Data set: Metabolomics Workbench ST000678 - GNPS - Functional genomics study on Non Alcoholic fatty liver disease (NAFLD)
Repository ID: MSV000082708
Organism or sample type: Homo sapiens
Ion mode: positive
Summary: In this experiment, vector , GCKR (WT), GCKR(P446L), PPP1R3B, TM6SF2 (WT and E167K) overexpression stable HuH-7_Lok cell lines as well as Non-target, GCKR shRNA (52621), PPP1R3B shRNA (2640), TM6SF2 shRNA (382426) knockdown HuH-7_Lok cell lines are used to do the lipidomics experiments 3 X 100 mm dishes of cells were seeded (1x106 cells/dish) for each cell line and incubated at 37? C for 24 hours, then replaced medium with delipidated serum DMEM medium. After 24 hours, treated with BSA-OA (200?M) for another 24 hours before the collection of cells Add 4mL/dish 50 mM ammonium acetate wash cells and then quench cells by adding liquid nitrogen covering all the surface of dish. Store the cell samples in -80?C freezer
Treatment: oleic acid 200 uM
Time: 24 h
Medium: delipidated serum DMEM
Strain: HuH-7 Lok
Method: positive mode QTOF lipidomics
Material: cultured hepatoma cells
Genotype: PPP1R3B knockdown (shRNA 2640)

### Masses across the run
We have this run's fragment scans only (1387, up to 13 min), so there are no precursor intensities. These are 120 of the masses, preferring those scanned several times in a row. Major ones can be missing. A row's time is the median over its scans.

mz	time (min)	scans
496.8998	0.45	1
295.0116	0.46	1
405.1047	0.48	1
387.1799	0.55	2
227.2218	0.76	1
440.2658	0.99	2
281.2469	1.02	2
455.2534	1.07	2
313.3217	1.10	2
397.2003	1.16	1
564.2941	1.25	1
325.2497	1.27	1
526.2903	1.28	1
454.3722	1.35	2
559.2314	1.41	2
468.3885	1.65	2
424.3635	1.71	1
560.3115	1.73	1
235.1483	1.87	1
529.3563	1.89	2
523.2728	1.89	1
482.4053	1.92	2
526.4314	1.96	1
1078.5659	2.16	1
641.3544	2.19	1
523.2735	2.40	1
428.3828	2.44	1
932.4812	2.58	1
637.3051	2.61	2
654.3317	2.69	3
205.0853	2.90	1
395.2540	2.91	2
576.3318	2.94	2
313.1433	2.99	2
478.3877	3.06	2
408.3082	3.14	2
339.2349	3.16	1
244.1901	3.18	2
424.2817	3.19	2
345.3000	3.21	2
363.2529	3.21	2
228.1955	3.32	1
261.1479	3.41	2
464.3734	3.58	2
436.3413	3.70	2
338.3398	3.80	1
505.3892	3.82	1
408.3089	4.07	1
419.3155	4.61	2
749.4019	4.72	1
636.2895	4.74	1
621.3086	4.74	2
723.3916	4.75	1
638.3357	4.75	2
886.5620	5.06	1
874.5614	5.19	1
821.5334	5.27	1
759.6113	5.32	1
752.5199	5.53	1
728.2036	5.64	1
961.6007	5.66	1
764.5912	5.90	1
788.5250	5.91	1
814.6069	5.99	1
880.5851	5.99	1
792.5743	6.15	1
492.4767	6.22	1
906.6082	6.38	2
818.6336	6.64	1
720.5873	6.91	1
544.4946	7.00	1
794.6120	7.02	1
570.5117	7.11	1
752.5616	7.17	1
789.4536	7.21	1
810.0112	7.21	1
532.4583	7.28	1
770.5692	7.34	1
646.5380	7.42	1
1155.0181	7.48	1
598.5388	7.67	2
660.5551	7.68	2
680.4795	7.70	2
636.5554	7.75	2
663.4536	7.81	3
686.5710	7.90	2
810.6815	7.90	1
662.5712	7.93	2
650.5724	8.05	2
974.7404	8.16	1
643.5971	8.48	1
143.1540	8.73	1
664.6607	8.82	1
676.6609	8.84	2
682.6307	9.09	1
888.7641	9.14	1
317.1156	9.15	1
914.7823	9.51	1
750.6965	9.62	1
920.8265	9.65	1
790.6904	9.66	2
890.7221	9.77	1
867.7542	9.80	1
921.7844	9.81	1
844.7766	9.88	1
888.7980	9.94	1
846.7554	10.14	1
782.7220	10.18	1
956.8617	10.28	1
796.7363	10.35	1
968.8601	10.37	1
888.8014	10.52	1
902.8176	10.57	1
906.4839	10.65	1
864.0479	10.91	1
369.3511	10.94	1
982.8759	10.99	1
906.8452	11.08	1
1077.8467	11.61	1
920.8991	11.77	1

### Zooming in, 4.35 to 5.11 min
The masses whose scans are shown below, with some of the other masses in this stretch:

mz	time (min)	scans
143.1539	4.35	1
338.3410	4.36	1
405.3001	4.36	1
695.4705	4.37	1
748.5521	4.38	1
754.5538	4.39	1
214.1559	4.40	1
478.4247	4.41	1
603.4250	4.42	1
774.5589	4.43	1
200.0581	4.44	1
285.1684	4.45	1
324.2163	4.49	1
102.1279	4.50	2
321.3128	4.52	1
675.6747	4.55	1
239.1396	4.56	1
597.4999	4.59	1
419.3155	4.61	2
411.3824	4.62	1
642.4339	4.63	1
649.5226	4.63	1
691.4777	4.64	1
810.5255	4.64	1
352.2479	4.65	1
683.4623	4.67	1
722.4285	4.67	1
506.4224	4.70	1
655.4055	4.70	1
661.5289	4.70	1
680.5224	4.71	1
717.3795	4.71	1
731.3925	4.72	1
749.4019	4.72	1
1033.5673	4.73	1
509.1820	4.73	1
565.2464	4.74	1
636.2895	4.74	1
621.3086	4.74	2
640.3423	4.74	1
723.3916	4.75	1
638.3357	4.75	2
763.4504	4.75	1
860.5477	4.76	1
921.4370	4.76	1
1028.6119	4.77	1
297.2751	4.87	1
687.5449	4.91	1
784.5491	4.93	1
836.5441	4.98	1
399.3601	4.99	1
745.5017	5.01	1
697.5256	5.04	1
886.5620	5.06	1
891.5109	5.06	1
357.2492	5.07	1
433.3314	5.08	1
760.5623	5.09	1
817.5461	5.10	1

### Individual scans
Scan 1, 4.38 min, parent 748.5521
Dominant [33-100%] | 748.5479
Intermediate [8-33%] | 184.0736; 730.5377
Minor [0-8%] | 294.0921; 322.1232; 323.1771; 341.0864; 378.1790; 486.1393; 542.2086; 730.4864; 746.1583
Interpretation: Tentatively the lipid PS O-34:1 (C40H78NO9P, [M+H]+).
Peak assignments: 184.0736 C5H15NO4P+; 730.5377 C40H77NO8P+ (loss of H2O); 748.5479 C40H79NO9P+ precursor

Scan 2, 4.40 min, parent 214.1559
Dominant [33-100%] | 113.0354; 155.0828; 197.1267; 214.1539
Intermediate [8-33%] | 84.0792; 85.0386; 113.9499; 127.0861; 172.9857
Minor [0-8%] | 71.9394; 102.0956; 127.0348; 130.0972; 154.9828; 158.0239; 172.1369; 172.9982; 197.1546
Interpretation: Ion formula probably C10H20N3O2+. This scan alone may not settle the call.

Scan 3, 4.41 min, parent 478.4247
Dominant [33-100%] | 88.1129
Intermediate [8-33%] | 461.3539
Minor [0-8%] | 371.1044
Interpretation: Low-mass fragments fit 88.1129 C5H14N+. Tentative formulas, best first: C30H56NO3+ 0.55. If right, neutral C30H55NO3, [M+H]+.

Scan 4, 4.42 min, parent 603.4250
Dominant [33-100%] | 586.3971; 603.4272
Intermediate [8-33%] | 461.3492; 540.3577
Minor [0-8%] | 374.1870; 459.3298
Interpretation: Neutral losses: NH3 to 586.3971. Tentative formulas, best first: C37H55N4O3+ 0.17.

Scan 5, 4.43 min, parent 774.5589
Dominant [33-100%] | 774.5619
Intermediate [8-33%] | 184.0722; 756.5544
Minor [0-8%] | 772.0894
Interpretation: Probably PC 34:2;O, C42H80NO9P, as [M+H]+.
Peak assignments: 184.0722 C5H15NO4P+; 756.5544 C42H79NO8P+ (loss of H2O); 774.5619 C42H81NO9P+ precursor

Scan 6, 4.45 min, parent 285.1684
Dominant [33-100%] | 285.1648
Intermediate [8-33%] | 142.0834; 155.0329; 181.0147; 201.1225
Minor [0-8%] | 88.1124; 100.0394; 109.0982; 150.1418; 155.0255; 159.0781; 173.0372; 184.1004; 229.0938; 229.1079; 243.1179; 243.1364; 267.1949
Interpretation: Low-mass fragments fit 88.1124 C5H14N+.

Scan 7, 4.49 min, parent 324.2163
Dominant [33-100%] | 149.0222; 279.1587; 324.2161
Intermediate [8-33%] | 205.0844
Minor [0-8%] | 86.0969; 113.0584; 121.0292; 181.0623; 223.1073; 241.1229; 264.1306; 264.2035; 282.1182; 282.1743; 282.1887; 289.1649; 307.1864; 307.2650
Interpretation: Ion formula probably C18H30NO4+. The call may need more than this one scan.
Possible structures for C18H26O4 [M+NH4]+ (probability): Dipentyl phthalate, CCCCCOC(=O)c1ccccc1C(=O)OCCCCC, p=0.28; none of these, p=0.72
Peak assignments: 149.0222 C8H5O3+; 279.1587 C16H23O4+ (loss of C2H7N); 324.2161 C18H30NO4+ precursor

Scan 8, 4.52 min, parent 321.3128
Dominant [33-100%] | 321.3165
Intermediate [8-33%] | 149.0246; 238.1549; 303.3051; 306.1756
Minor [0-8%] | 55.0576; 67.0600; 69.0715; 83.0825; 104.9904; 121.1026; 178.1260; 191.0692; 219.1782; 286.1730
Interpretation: Ion formula probably C22H41O+. This scan alone may not settle the call.

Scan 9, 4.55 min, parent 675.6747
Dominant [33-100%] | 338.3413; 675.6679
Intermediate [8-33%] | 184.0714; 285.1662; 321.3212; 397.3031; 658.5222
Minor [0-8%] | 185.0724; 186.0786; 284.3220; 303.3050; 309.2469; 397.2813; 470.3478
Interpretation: Probably FA 22:1 amide, C22H43NO, as [2M+H]+. Another ion of the same compound would help confirm this.
Peak assignments: 303.3050 C22H39+; 338.3413 C22H44NO+; 675.6679 C44H87N2O2+ precursor

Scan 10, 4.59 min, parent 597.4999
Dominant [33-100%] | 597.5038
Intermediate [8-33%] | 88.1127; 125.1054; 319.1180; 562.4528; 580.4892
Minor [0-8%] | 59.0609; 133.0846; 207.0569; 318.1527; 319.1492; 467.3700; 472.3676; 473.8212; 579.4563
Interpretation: Low-mass fragments fit 88.1127 C5H14N+, 59.0609 C2H7N2+.

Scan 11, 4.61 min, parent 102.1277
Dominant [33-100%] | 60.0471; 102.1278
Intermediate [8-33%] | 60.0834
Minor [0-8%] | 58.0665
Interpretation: Ion formula probably C6H16N+.

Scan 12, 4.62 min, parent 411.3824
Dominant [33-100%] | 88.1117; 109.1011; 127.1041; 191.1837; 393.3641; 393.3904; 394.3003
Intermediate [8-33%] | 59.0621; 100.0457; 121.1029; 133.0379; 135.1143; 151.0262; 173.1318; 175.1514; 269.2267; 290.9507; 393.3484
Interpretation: Low-mass fragments fit 173.1318 C13H17+, 109.1011 C8H13+, 88.1117 C5H14N+.

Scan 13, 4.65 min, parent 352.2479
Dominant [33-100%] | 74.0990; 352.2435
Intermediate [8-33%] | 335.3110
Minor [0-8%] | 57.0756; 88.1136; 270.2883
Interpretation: Composition C20H34NO4+; not identified further. This scan alone may not settle the call.

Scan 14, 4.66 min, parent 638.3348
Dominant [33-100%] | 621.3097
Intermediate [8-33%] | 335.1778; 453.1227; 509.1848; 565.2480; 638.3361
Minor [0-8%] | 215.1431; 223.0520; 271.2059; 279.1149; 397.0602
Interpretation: Ion formula probably C33H54NO7P2+.
Possible structures for C33H50O7P2 [M+NH4]+ (probability): CC(C)(C)c1ccc(OP2OCC3(CO2)COP(=O)(Oc2ccc(C(C)(C)C)cc2C(C)(C)C)OC3)c(C(C)(C)C)c1, p=0.39; none of these, p=0.61
Peak assignments: 223.0520 C11H12O3P+; 271.2059 C19H27O+; 453.1227 C21H27O7P2+; 509.1848 C25H35O7P2+; 565.2480 C29H43O7P2+ (loss of C4H11N); 621.3097 C33H51O7P2+ (loss of NH3); 638.3361 C33H54NO7P2+ precursor

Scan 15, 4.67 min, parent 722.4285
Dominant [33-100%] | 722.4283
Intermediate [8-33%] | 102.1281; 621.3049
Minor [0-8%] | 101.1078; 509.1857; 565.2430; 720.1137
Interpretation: Low-mass fragments fit 102.1281 C6H16N+, 101.1078 C5H13N2+.

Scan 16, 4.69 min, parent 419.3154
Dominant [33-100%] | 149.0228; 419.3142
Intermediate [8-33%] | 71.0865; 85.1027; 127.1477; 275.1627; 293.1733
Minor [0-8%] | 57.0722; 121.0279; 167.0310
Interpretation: [M+H]+ of C26H42O4; probably Diisononyl phthalate, CC(C)CCCCCCOC(=O)c1ccccc1C(=O)OCCCCCCC(C)C or a near isomer.
Peak assignments: 127.1477 C9H19+; 149.0228 C8H5O3+; 275.1627 C17H23O3+; 293.1733 C17H25O4+; 419.3142 C26H43O4+ precursor

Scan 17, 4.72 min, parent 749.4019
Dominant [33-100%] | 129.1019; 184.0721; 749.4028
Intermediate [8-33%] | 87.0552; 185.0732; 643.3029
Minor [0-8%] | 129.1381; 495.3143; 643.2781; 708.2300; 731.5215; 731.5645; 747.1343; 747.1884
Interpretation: Low-mass fragments fit 129.1381 C7H17N2+, 87.0552 C3H7N2O+.

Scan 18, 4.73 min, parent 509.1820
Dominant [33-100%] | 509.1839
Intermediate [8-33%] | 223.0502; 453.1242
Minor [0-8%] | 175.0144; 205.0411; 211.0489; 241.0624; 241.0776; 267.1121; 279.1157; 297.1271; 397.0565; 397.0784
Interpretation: Reads as metal adduct ion.

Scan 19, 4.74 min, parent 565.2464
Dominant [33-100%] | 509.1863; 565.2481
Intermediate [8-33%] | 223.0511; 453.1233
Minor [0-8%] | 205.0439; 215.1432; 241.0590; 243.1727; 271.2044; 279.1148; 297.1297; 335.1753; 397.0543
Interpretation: Ion formula probably C29H43O7P2+.
Peak assignments: 223.0511 C11H12O3P+; 271.2044 C19H27O+; 453.1233 C21H27O7P2+; 509.1863 C25H35O7P2+ (loss of C4H8); 565.2481 C29H43O7P2+ precursor

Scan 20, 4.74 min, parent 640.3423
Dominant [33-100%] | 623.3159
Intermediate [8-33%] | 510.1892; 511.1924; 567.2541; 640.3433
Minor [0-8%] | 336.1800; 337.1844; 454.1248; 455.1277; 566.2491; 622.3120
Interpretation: Neutral losses: NH3 to 623.3159. Tentative formulas, best first: C31H50N3O11+ 0.27.

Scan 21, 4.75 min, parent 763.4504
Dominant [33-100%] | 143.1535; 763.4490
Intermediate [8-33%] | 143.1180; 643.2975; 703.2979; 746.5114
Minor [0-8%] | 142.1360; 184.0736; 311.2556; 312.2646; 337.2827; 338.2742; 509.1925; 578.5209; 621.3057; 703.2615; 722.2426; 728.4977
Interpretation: Low-mass fragments fit 143.1535 C8H19N2+, 143.1180 C7H15N2O+.

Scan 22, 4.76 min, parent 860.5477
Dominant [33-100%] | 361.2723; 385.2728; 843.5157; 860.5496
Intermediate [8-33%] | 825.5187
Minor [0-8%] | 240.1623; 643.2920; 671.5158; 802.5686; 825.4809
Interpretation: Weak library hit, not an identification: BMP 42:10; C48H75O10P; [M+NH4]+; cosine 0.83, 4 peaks.

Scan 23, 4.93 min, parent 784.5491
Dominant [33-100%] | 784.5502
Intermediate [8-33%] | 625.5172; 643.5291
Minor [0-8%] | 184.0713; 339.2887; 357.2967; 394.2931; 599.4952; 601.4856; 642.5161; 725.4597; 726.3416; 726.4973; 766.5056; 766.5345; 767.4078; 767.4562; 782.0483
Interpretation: Ion formula probably C43H79NO9P+.
Peak assignments: 339.2887 C21H39O3+; 643.5291 C41H71O5+; 766.5345 C43H77NO8P+ (loss of H2O); 784.5502 C43H79NO9P+ precursor

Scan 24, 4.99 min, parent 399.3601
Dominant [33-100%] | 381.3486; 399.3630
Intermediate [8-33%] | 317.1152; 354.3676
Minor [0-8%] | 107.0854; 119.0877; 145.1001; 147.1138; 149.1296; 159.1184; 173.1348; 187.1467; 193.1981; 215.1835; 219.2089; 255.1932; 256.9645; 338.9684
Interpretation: Composition C28H47O+; not identified further. This scan alone may not settle the call.

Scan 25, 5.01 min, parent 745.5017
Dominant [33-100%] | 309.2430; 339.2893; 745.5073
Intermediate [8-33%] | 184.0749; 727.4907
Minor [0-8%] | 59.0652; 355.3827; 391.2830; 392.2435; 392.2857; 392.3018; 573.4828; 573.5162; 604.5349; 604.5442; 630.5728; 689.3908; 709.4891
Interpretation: Neutral losses: H2O to 727.4907. Tentative formulas, best first: C42H69N2O9+ 0.43.

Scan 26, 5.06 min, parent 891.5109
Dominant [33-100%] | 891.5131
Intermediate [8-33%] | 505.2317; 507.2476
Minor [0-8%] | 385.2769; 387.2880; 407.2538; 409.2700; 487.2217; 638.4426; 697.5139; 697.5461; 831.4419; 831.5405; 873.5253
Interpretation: Ion formula probably C50H77NaO10P+.

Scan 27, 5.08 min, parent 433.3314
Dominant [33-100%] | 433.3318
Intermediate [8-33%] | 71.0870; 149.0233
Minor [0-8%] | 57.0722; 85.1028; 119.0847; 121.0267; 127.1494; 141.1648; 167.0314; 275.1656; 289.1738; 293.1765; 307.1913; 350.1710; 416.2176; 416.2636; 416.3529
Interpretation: Composition C27H45O4+; not identified further. This scan alone may not settle the call.

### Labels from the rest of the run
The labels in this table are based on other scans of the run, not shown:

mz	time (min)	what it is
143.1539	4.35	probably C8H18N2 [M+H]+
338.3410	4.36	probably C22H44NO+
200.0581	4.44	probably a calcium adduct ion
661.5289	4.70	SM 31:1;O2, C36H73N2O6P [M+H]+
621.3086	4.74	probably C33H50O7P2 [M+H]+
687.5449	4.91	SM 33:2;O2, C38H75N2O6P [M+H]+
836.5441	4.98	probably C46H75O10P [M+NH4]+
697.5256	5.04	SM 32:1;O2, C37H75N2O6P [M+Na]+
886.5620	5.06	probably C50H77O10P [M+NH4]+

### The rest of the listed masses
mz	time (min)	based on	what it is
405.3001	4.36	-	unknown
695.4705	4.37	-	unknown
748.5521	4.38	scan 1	tentatively PS O-34:1, C40H78NO9P [M+H]+
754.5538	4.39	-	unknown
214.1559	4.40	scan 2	tentatively C10H20N3O2+
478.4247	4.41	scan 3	unknown
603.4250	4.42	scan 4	unknown
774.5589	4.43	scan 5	likely PC 34:2;O, C42H80NO9P [M+H]+
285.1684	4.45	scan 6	unknown
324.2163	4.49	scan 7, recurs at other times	tentatively C18H30NO4+ (perhaps background, or a peak's tail)
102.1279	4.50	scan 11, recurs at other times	tentatively C6H16N+ (perhaps background, or a peak's tail)
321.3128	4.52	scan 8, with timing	probably [M+H-NH3]+ of the molecule that gives 675.6747 (likely FA 22:1 amide), usually a lab contaminant
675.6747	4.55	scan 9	likely FA 22:1 amide, C22H43NO [2M+H]+, usually a lab contaminant
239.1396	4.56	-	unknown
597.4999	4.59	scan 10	unknown
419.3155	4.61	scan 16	likely Diisononyl phthalate or an isomer, C26H42O4 [M+H]+, usually a lab contaminant
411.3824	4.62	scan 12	unknown
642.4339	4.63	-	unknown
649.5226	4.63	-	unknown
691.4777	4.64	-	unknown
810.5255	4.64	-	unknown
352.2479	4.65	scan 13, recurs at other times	probably C20H34NO4+ (perhaps background, or a peak's tail)
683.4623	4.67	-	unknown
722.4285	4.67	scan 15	unknown
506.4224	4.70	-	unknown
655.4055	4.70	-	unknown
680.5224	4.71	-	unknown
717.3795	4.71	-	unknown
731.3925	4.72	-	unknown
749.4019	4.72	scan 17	unknown
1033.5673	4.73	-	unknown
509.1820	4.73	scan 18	probably a metal adduct ion
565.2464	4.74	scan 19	tentatively C29H43O7P2+
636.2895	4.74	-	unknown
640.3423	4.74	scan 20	unknown
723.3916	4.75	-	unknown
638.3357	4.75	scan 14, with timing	probably [M+NH4]+ of the molecule that gives 621.3086 (C33H50O7P2)
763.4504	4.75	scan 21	unknown
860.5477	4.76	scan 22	unknown
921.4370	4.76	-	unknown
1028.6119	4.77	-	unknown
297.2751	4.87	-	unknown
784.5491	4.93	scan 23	tentatively C43H79NO9P+
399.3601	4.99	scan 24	probably C28H47O+
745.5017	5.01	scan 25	unknown
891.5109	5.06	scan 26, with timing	probably [M+Na]+ of the molecule that gives 886.5620 (C50H77O10P)
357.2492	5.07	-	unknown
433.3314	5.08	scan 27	probably C27H45O4+
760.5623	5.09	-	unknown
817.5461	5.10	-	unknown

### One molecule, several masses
- At 4.55 min, 2 masses probably come from one molecule, likely FA 22:1 amide (C22H43NO), usually a lab contaminant: 675.6747 [2M+H]+ and 321.3128 [M+H-NH3]+.
- At 4.74 min, 2 masses probably come from one molecule, C33H50O7P2: 621.3086 [M+H]+ and 638.3357 [M+NH4]+.
- At 5.06 min, 2 masses probably come from one molecule, C50H77O10P: 886.5620 [M+NH4]+ and 891.5109 [M+Na]+.